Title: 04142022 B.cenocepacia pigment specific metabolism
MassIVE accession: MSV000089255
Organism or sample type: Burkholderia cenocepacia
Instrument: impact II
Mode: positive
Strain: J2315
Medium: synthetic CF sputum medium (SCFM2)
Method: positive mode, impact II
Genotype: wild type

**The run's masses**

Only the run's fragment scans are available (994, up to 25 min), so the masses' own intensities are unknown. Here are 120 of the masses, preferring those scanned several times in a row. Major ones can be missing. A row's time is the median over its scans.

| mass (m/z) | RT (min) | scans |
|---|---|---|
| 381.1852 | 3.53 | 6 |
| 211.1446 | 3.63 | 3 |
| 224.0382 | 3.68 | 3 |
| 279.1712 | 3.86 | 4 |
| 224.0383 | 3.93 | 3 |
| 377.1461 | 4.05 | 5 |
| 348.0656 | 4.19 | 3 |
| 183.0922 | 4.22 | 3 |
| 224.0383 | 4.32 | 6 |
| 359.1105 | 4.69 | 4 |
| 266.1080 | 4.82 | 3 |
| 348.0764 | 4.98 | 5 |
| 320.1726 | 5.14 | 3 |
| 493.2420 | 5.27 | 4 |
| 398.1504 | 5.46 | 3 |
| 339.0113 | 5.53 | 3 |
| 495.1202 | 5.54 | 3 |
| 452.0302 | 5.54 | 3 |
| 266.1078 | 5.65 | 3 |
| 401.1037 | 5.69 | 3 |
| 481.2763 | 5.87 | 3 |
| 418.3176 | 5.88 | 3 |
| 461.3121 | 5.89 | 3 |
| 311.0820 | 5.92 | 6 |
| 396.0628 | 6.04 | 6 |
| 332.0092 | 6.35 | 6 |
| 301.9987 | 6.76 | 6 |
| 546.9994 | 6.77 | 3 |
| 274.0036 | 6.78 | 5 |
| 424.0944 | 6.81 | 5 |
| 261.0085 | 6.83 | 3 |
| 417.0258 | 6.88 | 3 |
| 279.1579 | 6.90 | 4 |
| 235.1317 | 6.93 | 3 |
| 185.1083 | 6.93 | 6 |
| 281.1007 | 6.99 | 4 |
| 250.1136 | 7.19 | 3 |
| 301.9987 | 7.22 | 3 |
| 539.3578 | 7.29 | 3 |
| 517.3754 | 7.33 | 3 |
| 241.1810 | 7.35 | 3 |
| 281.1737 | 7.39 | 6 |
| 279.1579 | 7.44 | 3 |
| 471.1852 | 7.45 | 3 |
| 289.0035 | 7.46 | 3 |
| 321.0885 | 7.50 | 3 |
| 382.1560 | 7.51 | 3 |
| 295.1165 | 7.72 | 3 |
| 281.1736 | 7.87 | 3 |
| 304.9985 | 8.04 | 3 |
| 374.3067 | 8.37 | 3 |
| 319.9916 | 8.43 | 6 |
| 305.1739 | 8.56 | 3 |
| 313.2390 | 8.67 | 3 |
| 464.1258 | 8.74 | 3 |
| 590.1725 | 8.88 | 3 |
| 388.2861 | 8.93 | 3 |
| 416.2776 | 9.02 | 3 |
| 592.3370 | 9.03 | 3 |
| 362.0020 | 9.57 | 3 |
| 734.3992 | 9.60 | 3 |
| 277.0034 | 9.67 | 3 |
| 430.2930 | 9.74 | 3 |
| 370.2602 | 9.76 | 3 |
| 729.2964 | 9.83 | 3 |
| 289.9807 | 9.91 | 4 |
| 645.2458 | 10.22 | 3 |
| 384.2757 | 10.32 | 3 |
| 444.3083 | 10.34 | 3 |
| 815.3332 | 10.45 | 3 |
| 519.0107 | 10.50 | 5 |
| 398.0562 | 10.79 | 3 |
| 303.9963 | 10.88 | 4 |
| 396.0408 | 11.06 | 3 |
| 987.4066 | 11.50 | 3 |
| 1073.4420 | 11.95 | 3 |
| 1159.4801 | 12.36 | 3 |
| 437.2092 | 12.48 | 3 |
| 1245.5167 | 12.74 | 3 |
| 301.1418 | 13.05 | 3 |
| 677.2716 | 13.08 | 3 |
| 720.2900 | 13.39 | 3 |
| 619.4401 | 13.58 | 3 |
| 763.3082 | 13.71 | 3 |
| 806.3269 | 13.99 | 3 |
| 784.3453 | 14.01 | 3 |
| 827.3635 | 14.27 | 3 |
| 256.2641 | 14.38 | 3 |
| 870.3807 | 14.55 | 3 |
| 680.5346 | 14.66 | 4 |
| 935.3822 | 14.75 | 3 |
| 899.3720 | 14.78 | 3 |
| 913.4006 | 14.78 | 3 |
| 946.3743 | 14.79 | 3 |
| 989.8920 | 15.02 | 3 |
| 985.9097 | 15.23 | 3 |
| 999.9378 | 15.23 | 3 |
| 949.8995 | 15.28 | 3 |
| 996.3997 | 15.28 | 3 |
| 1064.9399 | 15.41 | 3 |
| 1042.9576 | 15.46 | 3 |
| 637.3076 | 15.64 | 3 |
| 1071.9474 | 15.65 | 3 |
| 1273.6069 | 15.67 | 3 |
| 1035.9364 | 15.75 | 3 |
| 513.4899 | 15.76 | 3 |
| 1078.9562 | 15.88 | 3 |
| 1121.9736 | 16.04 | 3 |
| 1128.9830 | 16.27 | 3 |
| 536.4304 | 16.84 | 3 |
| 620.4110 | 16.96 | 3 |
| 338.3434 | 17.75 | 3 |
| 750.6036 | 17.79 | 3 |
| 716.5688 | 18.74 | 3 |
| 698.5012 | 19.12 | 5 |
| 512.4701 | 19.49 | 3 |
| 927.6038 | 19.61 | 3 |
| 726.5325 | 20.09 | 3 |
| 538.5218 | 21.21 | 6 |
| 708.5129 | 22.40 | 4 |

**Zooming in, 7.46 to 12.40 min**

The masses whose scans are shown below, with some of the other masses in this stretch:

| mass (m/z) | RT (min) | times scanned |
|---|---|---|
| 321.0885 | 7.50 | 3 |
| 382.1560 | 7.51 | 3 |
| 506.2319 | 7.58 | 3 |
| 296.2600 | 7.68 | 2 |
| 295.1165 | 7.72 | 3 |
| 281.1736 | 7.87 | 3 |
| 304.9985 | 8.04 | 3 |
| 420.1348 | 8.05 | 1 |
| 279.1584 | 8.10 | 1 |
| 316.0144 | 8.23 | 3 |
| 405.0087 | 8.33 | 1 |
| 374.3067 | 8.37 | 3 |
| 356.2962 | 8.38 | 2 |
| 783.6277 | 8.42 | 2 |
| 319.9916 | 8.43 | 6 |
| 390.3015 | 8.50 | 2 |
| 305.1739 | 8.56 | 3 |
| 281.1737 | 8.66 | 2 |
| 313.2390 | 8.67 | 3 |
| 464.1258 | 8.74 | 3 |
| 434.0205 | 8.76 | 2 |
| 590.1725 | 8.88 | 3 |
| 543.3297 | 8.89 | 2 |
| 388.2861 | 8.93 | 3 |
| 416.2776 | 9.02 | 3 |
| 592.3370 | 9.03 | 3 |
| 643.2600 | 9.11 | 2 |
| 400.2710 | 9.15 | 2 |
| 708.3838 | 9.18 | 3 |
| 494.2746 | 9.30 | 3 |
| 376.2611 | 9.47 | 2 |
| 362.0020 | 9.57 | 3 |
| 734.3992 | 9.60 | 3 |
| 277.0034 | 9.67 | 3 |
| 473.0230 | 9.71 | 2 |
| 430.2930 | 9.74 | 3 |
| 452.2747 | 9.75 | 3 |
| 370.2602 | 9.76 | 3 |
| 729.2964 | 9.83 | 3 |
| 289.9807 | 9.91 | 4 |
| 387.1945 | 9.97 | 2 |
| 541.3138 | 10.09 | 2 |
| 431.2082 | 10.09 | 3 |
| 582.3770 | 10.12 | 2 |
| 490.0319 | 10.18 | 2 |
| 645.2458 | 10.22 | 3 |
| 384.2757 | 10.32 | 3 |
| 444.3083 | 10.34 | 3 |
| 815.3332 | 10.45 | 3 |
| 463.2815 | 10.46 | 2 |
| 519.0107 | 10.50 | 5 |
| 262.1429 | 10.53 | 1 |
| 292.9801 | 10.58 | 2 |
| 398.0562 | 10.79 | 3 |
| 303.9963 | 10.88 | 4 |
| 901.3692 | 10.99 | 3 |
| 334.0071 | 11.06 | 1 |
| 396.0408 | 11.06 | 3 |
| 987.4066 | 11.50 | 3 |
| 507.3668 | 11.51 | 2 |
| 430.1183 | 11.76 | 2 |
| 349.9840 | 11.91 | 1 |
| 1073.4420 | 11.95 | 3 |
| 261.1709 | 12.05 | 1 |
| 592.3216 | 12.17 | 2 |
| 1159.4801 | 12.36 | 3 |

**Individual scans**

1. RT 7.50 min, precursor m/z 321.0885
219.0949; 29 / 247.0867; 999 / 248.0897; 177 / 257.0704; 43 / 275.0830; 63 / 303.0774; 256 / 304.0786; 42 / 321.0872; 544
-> Ion C18H13N2O4+, likely [M+H]+ of C18H12N2O4; structure open. Estimated probability 0.73.
Assigned peaks: 247.0867 = C16H11N2O+ (C2H2O3 lost) | 257.0704 = C17H9N2O+ (CH2O2 + H2O lost) | 275.0830 = C17H11N2O2+ (CH2O2 lost) | 303.0774 = C18H11N2O3+ (H2O lost) | 321.0872 = C18H13N2O4+ precursor

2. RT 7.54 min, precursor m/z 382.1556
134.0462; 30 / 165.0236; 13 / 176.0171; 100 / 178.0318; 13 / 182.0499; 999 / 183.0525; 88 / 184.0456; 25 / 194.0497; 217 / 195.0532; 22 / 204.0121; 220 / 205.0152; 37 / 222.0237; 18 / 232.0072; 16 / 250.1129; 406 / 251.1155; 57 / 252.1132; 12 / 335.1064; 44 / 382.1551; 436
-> [M+H]+ of C16H23N5O4S, probably CSc1nc(NCC=C(C)C)c2ncn(C3OC(CO)C(O)C3O)c2n1. Estimated probability 0.72. Class: Purine nucleosides.
Assigned peaks: 176.0171 = C9H6NOS+ | 182.0499 = C6H8N5S+ | 204.0121 = C10H6NO2S+ | 250.1129 = C11H16N5S+ (piece *n1cnc2c(NCC=C(C)C)nc(SC)nc21) | 382.1551 = C16H24N5O4S+ precursor
Chance of each structure for C16H23N5O4S [M+H]+: CSc1nc(NCC=C(C)C)c2ncn(C3OC(CO)C(O)C3O)c2n1 0.72 | not listed 0.28

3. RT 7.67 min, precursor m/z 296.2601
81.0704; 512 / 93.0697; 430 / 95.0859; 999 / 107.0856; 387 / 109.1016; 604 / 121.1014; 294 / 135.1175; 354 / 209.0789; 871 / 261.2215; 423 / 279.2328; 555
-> Ion C18H34NO2+, likely [M+NH4]+ of C18H30O2; structure open. Estimated probability 0.79. Class: Fatty Acyls.
Assigned peaks: 81.0704 = C6H9+ | 93.0697 = C7H9+ | 95.0859 = C7H11+ | 107.0856 = C8H11+ | 109.1016 = C8H13+ | 121.1014 = C9H13+ | 135.1175 = C10H15+ | 261.2215 = C18H29O+ (H2O + NH3 lost) | 279.2328 = C18H31O2+ (NH3 lost)

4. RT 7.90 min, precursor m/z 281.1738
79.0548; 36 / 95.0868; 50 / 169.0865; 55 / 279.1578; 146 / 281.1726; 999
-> Tentative composition C14H26NaO4+.

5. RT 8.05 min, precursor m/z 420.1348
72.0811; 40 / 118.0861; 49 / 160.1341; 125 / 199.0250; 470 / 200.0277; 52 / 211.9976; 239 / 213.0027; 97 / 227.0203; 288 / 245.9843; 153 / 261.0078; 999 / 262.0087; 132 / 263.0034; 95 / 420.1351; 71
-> By mass alone: 160.1341 C8H18NO2+. Formula: undetermined. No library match.

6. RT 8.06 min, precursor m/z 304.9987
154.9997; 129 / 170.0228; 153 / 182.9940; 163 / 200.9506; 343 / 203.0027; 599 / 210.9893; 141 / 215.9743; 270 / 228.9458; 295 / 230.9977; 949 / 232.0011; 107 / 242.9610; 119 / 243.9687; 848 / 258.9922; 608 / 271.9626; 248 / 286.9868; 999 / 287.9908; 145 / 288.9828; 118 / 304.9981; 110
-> Tentative composition C11H13O4S3+. Estimated probability 0.59.
Assigned peaks: 154.9997 = C7H7S2+ | 170.0228 = C8H10S2+• | 182.9940 = C8H7OS2+ | 200.9506 = C7H5OS3+ | 203.0027 = C8H11S3+ | 210.9893 = C9H7O2S2+ (C2H6O2S lost) | 215.9743 = C8H8OS3+• | 228.9458 = C8H5O2S3+ (C3H8O2 lost) | 230.9977 = C9H11OS3+ (C2H2O3 lost) | 242.9610 = C9H7O2S3+ (C2H6O2 lost) | 243.9687 = C9H8O2S3+• | 258.9922 = C10H11O2S3+ (CH2O2 lost) | 271.9626 = C10H8O3S3+• | 286.9868 = C11H11O3S3+ (H2O lost) | 304.9981 = C11H13O4S3+ precursor
Chance of each structure for C11H12O4S3 [M+H]+: CSC1=C(CC(=O)O)C(=O)C(SC)=C(SC)C1=O (in silico) 0.12 | not listed 0.88

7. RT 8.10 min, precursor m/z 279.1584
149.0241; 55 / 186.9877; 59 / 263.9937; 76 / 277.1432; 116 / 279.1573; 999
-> Tentative composition C14H24NaO4+. This scan alone may not settle the call.

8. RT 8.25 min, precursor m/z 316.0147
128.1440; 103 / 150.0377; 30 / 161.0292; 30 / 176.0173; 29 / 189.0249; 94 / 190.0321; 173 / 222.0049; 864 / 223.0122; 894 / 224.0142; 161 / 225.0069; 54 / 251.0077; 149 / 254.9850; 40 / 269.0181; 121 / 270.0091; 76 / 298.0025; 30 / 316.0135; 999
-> Tentative formulas, best first: C8H11FNO9S+, score 0.75; C11H10NO8S+, score 0.25. The first would be C8H10FNO9S as [M+H]+. Under C8H11FNO9S+: peaks explained: 270.0091 C7H9FNO7S+, 225.0069 C6H9O7S+, 222.0049 C6H5FNO7+. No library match.

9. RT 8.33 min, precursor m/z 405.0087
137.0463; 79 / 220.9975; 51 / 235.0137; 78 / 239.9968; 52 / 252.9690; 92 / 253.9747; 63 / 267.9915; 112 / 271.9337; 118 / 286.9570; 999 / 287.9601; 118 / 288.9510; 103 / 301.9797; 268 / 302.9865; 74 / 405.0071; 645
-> Likely inorganic or metal-containing ion. Estimated probability 0.80.

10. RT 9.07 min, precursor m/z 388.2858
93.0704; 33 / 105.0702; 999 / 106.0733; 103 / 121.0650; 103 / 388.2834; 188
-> Composition C24H38NO3+; not identified further. Estimated probability 0.94.
Assigned peaks: 105.0702 = C8H9+ | 121.0650 = C8H9O+ | 388.2834 = C24H38NO3+ precursor

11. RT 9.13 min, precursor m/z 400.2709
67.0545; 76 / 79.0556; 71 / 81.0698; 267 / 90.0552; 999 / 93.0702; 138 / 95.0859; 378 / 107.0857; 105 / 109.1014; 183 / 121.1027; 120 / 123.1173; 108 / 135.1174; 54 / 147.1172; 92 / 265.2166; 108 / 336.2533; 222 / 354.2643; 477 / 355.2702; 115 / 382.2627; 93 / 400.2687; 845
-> Ion C21H38NO6+, likely [M+H]+ of C21H37NO6; structure open. Estimated probability 0.82.
Assigned peaks: 67.0545 = C5H7+ | 81.0698 = C6H9+ | 90.0552 = C3H8NO2+ | 93.0702 = C7H9+ | 95.0859 = C7H11+ | 107.0857 = C8H11+ | 109.1014 = C8H13+ | 123.1173 = C9H15+ | 135.1174 = C10H15+ | 147.1172 = C11H15+ | 265.2166 = C17H29O2+ | 336.2533 = C20H34NO3+ (CH2O2 + H2O lost) | 354.2643 = C20H36NO4+ (CH2O2 lost) | 400.2687 = C21H38NO6+ precursor

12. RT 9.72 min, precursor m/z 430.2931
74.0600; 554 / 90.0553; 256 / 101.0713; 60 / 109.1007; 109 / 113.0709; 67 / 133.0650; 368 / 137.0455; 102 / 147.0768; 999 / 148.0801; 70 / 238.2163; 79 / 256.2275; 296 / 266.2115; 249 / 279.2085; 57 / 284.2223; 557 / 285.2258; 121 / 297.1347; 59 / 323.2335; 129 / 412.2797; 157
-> Ion C21H40N3O6+, likely [M+H]+ of C21H39N3O6; structure open. Estimated probability 0.98. Class: Carboxylic acids and derivatives.
Assigned peaks: 74.0600 = C3H8NO+ | 90.0553 = C3H8NO2+ | 101.0713 = C4H9N2O+ | 109.1007 = C8H13+ | 113.0709 = C5H9N2O+ | 133.0650 = C9H9O+ | 137.0455 = C4H9O5+ | 147.0768 = C5H11N2O3+ | 238.2163 = C15H28NO+ | 256.2275 = C15H30NO2+ | 266.2115 = C16H28NO2+ | 279.2085 = C16H27N2O2+ | 284.2223 = C16H30NO3+ | 323.2335 = C18H31N2O3+ | 412.2797 = C21H38N3O5+ (H2O lost)
Chance of each structure for C21H39N3O6 [M+H]+: CCCCCCCCCCCC(=O)NC(C(=O)NCC(=O)NC(C)C(=O)O)C(C)O (in silico) 0.16 | not listed 0.84

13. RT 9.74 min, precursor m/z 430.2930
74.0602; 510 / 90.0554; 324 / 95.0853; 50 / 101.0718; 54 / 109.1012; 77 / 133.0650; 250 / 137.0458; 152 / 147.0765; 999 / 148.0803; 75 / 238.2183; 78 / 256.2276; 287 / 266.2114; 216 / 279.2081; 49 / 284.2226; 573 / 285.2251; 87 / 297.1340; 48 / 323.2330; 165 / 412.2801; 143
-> Ion C21H40N3O6+, likely [M+H]+ of C21H39N3O6; structure open. Estimated probability 0.98. Class: Carboxylic acids and derivatives.
Assigned peaks: 74.0602 = C3H8NO+ | 90.0554 = C3H8NO2+ | 95.0853 = C7H11+ | 101.0718 = C4H9N2O+ | 109.1012 = C8H13+ | 133.0650 = C9H9O+ | 147.0765 = C5H11N2O3+ | 238.2183 = C15H28NO+ | 256.2276 = C15H30NO2+ | 266.2114 = C16H28NO2+ | 279.2081 = C16H27N2O2+ | 284.2226 = C16H30NO3+ | 323.2330 = C18H31N2O3+ | 412.2801 = C21H38N3O5+ (H2O lost)
Chance of each structure for C21H39N3O6 [M+H]+: CCCCCCCCCCCC(=O)NC(C(=O)NCC(=O)NC(C)C(=O)O)C(C)O (in silico) 0.16 | not listed 0.84

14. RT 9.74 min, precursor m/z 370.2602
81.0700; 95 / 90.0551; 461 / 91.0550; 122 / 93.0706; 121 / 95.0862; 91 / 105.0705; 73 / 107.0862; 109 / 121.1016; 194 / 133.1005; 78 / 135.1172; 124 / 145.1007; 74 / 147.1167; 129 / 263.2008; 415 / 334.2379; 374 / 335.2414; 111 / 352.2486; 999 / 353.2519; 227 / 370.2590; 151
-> Composition C20H36NO5+; not identified further. Estimated probability 0.99.
Assigned peaks: 81.0700 = C6H9+ | 90.0551 = C3H8NO2+ | 91.0550 = C7H7+ | 93.0706 = C7H9+ | 95.0862 = C7H11+ | 105.0705 = C8H9+ | 107.0862 = C8H11+ | 121.1016 = C9H13+ | 133.1005 = C10H13+ | 135.1172 = C10H15+ | 145.1007 = C11H13+ | 147.1167 = C11H15+ | 263.2008 = C17H27O2+ | 334.2379 = C20H32NO3+ (2 H2O lost) | 352.2486 = C20H34NO4+ (H2O lost) | 370.2590 = C20H36NO5+ precursor

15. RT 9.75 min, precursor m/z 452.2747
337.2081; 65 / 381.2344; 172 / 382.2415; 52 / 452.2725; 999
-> Elutes with scan 12, and the two masses fit one molecule, C21H39N3O6, as [M+H]+ there and [M+Na]+ here. That would make the ion C21H39N3NaO6+.
Assigned peaks: 337.2081 = C16H30N2NaO4+ | 381.2344 = C18H34N2NaO5+ (C3H5NO lost) | 452.2725 = C21H39N3NaO6+ precursor

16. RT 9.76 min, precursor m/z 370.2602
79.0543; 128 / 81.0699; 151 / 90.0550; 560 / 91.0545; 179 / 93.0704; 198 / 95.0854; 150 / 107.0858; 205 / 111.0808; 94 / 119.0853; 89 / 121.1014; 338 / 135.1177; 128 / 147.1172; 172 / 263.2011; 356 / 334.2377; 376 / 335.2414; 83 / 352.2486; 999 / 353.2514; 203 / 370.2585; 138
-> Composition C20H36NO5+; not identified further. Estimated probability 0.99.
Assigned peaks: 79.0543 = C6H7+ | 81.0699 = C6H9+ | 90.0550 = C3H8NO2+ | 91.0545 = C7H7+ | 93.0704 = C7H9+ | 95.0854 = C7H11+ | 107.0858 = C8H11+ | 111.0808 = C7H11O+ | 119.0853 = C9H11+ | 121.1014 = C9H13+ | 135.1177 = C10H15+ | 147.1172 = C11H15+ | 263.2011 = C17H27O2+ | 334.2377 = C20H32NO3+ (2 H2O lost) | 352.2486 = C20H34NO4+ (H2O lost) | 370.2585 = C20H36NO5+ precursor

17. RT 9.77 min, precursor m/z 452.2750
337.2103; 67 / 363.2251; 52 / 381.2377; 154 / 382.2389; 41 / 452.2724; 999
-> Comes out with scan 12, and the two masses fit one molecule, C21H39N3O6, as [M+H]+ there and [M+Na]+ here. The ion is then C21H39N3NaO6+.
Assigned peaks: 337.2103 = C16H30N2NaO4+ | 363.2251 = C18H32N2NaO4+ (C3H7NO2 lost) | 452.2724 = C21H39N3NaO6+ precursor

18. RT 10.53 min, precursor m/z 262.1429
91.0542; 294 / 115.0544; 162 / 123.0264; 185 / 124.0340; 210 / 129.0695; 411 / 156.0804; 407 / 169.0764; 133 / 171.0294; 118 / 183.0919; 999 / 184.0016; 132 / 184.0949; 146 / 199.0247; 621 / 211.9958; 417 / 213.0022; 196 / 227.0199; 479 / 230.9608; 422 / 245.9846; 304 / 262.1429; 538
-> Tentative composition C18H17N2+. The selected precursor is its M+1 isotope peak.

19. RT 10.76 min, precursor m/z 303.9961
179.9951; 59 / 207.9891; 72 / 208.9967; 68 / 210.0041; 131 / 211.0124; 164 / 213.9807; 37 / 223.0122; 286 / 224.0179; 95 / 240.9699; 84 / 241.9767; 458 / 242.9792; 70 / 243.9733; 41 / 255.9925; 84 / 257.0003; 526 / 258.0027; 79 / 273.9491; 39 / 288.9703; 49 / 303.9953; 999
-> Losses from the precursor: CH4S to 255.9925. Tentative formulas, best first: C10H10NO6S2+, score 0.75. The first would be C10H9NO6S2 as [M+H]+. Under C10H10NO6S2+: assigned product ions: 255.9925 C9H6NO6S+, 243.9733 C8H6NO4S2+, 213.9807 C7H4NO5S+, 179.9951 C8H6NS2+. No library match.

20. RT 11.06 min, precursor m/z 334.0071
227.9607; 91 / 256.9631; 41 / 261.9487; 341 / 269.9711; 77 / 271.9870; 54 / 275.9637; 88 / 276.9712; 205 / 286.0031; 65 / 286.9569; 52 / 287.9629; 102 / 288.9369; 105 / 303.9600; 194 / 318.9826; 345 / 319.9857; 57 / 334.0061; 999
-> Likely inorganic or metal-containing ion. Estimated probability 0.80.

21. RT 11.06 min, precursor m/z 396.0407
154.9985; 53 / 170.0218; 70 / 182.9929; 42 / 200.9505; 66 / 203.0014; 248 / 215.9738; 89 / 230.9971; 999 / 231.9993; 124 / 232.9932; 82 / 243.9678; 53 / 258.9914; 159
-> Tentative formulas, best first: C16H14NO9S+, score 0.53; C11H19NNaO9S2+, score 0.09. Under C16H14NO9S+: assigned product ions: 258.9914 C9H7O7S+, 232.9932 C7H5O9+, 230.9971 C8H7O6S+, 203.0014 C7H7O5S+. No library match.

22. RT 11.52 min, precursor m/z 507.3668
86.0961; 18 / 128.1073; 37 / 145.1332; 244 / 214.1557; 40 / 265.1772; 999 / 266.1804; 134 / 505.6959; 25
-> Tentative composition C28H52NaO6+. Another ion of the same compound would help confirm this. Estimated probability 0.86.
Assigned peaks: 265.1772 = C14H26NaO3+

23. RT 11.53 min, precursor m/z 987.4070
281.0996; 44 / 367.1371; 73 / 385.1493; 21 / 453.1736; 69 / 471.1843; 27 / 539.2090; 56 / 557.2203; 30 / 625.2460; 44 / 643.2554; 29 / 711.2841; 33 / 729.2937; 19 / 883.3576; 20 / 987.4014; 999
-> Ion C44H68NaO23+, likely [M+Na]+ of C44H68O23; structure open. Estimated probability 0.97. Class: Carboxylic acids and derivatives.
Assigned peaks: 281.0996 = C12H18NaO6+ | 643.2554 = C28H44NaO15+ | 987.4014 = C44H68NaO23+ precursor
Chance of each structure for C44H68O23 [M+Na]+: CC(O)CC(=O)OC(C)CC(=O)OC(C)CC(=O)OC(C)CC(=O)OC(C)CC(=O)OC(C)CC(=O)OC(C)CC(=O)OC(C)CC(=O)OC(C)CC(=O)OC(C)CC(=O)OC(C)CC(=O)O (in silico) 0.20 | not listed 0.80

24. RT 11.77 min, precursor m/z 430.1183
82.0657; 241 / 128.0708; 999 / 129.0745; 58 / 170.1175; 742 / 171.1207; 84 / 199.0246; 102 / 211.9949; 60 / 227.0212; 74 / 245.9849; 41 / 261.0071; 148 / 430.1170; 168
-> Tentative formulas, best first: C18H24NO9S+, score 0.55. Under C18H24NO9S+: assigned product ions: 261.0071 C9H9O7S+, 227.0212 C6H11O7S+, 199.0246 C8H7O6+, 170.1175 C9H16NO2+. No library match.

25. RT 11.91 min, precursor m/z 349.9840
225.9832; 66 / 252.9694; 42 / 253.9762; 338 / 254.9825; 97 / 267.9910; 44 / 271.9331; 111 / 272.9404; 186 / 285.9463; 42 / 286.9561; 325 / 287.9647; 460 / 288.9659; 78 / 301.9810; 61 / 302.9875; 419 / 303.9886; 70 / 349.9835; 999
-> Likely inorganic or metal-containing ion. Estimated probability 0.80.

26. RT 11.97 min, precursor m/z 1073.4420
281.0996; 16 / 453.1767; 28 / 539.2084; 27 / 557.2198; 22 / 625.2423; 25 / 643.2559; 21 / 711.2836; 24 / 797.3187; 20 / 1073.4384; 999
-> Ion C48H74NaO25+, likely [M+Na]+ of C48H74O25; structure open. Estimated probability 0.90.
Assigned peaks: 281.0996 = C12H18NaO6+ | 643.2559 = C28H44NaO15+ | 1073.4384 = C48H74NaO25+ precursor
Chance of each structure for C48H74O25 [M+Na]+: CC(O)CC(=O)OC(C)CC(=O)OC(C)CC(=O)OC(C)CC(=O)OC(C)CC(=O)OC(C)CC(=O)OC(C)CC(=O)OC(C)CC(=O)OC(C)CC(=O)OC(C)CC(=O)OC(C)CC(=O)OC(C)CC(=O)O (in silico) 0.21 | not listed 0.79

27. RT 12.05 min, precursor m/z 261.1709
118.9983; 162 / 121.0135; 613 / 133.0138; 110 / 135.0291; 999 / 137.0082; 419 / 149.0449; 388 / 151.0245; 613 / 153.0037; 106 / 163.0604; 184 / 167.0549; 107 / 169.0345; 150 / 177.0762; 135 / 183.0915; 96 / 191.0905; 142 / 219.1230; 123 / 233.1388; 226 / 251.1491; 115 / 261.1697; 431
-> Losses from the precursor: C2H4 to 233.1388, C3H6 to 219.1230. Formula: undetermined. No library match.

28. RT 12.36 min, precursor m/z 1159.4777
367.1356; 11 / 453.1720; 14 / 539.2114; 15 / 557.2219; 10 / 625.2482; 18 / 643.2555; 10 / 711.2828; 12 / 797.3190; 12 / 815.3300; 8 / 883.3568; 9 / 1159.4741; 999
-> Ion C52H80NaO27+, likely [M+Na]+ of C52H80O27; structure open. Estimated probability 0.82.
Assigned peaks: 643.2555 = C28H44NaO15+ | 1159.4741 = C52H80NaO27+ precursor
Chance of each structure for C52H80O27 [M+Na]+: CC(O)CC(=O)OC(C)CC(=O)OC(C)CC(=O)OC(C)CC(=O)OC(C)CC(=O)OC(C)CC(=O)OC(C)CC(=O)OC(C)CC(=O)OC(C)CC(=O)OC(C)CC(=O)OC(C)CC(=O)OC(C)CC(=O)OC(C)CC(=O)O (in silico) 0.17 | not listed 0.83

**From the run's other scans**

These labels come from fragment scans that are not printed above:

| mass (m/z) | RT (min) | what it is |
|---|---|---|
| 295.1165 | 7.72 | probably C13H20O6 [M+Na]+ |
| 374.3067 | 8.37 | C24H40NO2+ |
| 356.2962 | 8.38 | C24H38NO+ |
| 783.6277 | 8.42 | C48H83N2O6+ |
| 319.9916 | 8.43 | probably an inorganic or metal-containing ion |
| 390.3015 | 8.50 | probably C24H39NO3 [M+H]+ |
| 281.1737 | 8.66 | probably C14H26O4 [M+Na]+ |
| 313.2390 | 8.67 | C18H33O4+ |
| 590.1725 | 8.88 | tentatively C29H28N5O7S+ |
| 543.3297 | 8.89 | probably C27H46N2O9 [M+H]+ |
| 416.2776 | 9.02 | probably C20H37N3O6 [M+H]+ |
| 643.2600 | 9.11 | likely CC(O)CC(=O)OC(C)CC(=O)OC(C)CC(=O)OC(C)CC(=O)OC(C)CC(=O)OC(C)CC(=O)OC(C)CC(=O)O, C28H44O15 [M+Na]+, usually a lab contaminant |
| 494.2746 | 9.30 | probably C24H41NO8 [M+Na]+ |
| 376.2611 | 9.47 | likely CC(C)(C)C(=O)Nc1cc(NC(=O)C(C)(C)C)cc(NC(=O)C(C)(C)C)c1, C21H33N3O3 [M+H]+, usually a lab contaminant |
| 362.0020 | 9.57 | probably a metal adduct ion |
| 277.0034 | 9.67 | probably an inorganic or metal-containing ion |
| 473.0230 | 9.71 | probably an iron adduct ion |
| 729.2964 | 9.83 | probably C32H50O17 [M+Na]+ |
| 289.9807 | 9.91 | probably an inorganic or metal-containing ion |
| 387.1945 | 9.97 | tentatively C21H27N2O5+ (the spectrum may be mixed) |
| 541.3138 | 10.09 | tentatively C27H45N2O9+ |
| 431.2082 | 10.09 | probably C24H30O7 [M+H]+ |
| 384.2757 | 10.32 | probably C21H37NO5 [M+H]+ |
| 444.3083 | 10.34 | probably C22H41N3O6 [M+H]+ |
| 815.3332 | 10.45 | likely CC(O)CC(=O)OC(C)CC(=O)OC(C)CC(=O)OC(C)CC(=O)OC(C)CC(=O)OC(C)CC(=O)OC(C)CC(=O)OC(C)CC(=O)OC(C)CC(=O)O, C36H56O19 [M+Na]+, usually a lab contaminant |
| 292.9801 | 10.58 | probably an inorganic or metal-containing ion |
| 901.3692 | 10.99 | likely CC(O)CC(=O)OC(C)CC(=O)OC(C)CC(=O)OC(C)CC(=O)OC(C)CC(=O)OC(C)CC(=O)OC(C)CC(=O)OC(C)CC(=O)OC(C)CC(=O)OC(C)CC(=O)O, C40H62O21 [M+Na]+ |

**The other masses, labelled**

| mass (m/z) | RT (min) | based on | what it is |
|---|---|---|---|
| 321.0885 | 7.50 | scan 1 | probably C18H12N2O4 [M+H]+ |
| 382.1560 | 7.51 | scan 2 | likely CSc1nc(NCC=C(C)C)c2ncn(C3OC(CO)C(O)C3O)c2n1, C16H23N5O4S [M+H]+ |
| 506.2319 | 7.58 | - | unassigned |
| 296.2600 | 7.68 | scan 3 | probably C18H30O2 [M+NH4]+ |
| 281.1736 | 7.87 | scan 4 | tentatively C14H26NaO4+ |
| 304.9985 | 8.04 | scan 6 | tentatively C11H13O4S3+ |
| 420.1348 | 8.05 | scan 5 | unassigned |
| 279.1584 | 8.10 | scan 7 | tentatively C14H24NaO4+ |
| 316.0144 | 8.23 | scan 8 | unassigned |
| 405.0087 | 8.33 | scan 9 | probably an inorganic or metal-containing ion |
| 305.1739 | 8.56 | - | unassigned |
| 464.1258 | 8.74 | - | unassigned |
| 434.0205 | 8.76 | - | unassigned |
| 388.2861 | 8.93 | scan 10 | C24H38NO3+ |
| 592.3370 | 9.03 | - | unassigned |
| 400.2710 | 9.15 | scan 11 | probably C21H37NO6 [M+H]+ |
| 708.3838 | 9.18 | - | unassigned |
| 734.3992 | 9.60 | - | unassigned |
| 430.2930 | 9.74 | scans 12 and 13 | probably C21H39N3O6 [M+H]+ |
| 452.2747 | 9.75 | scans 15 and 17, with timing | probably [M+Na]+ of the molecule that gives 430.2930 (C21H39N3O6) |
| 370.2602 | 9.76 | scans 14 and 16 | C20H36NO5+ |
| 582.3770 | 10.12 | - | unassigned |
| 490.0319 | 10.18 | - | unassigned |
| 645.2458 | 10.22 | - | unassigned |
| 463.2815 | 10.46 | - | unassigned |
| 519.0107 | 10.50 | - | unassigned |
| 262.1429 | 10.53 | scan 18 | perhaps an isotope peak of C18H17N2+ |
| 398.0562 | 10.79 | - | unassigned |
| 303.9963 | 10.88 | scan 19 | unassigned |
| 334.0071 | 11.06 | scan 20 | probably an inorganic or metal-containing ion |
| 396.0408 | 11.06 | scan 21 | unassigned |
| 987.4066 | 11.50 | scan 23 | probably C44H68O23 [M+Na]+ |
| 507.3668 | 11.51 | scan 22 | tentatively C28H52NaO6+ |
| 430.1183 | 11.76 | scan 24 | unassigned |
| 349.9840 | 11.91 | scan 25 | probably an inorganic or metal-containing ion |
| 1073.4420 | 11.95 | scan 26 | probably C48H74O25 [M+Na]+ |
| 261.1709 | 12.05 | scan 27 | unassigned |
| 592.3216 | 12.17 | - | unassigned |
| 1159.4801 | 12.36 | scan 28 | probably C52H80O27 [M+Na]+ |

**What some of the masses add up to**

- At 9.74 min, 2 masses probably come from one molecule, C21H39N3O6: 430.2930 [M+H]+ and 452.2747 [M+Na]+.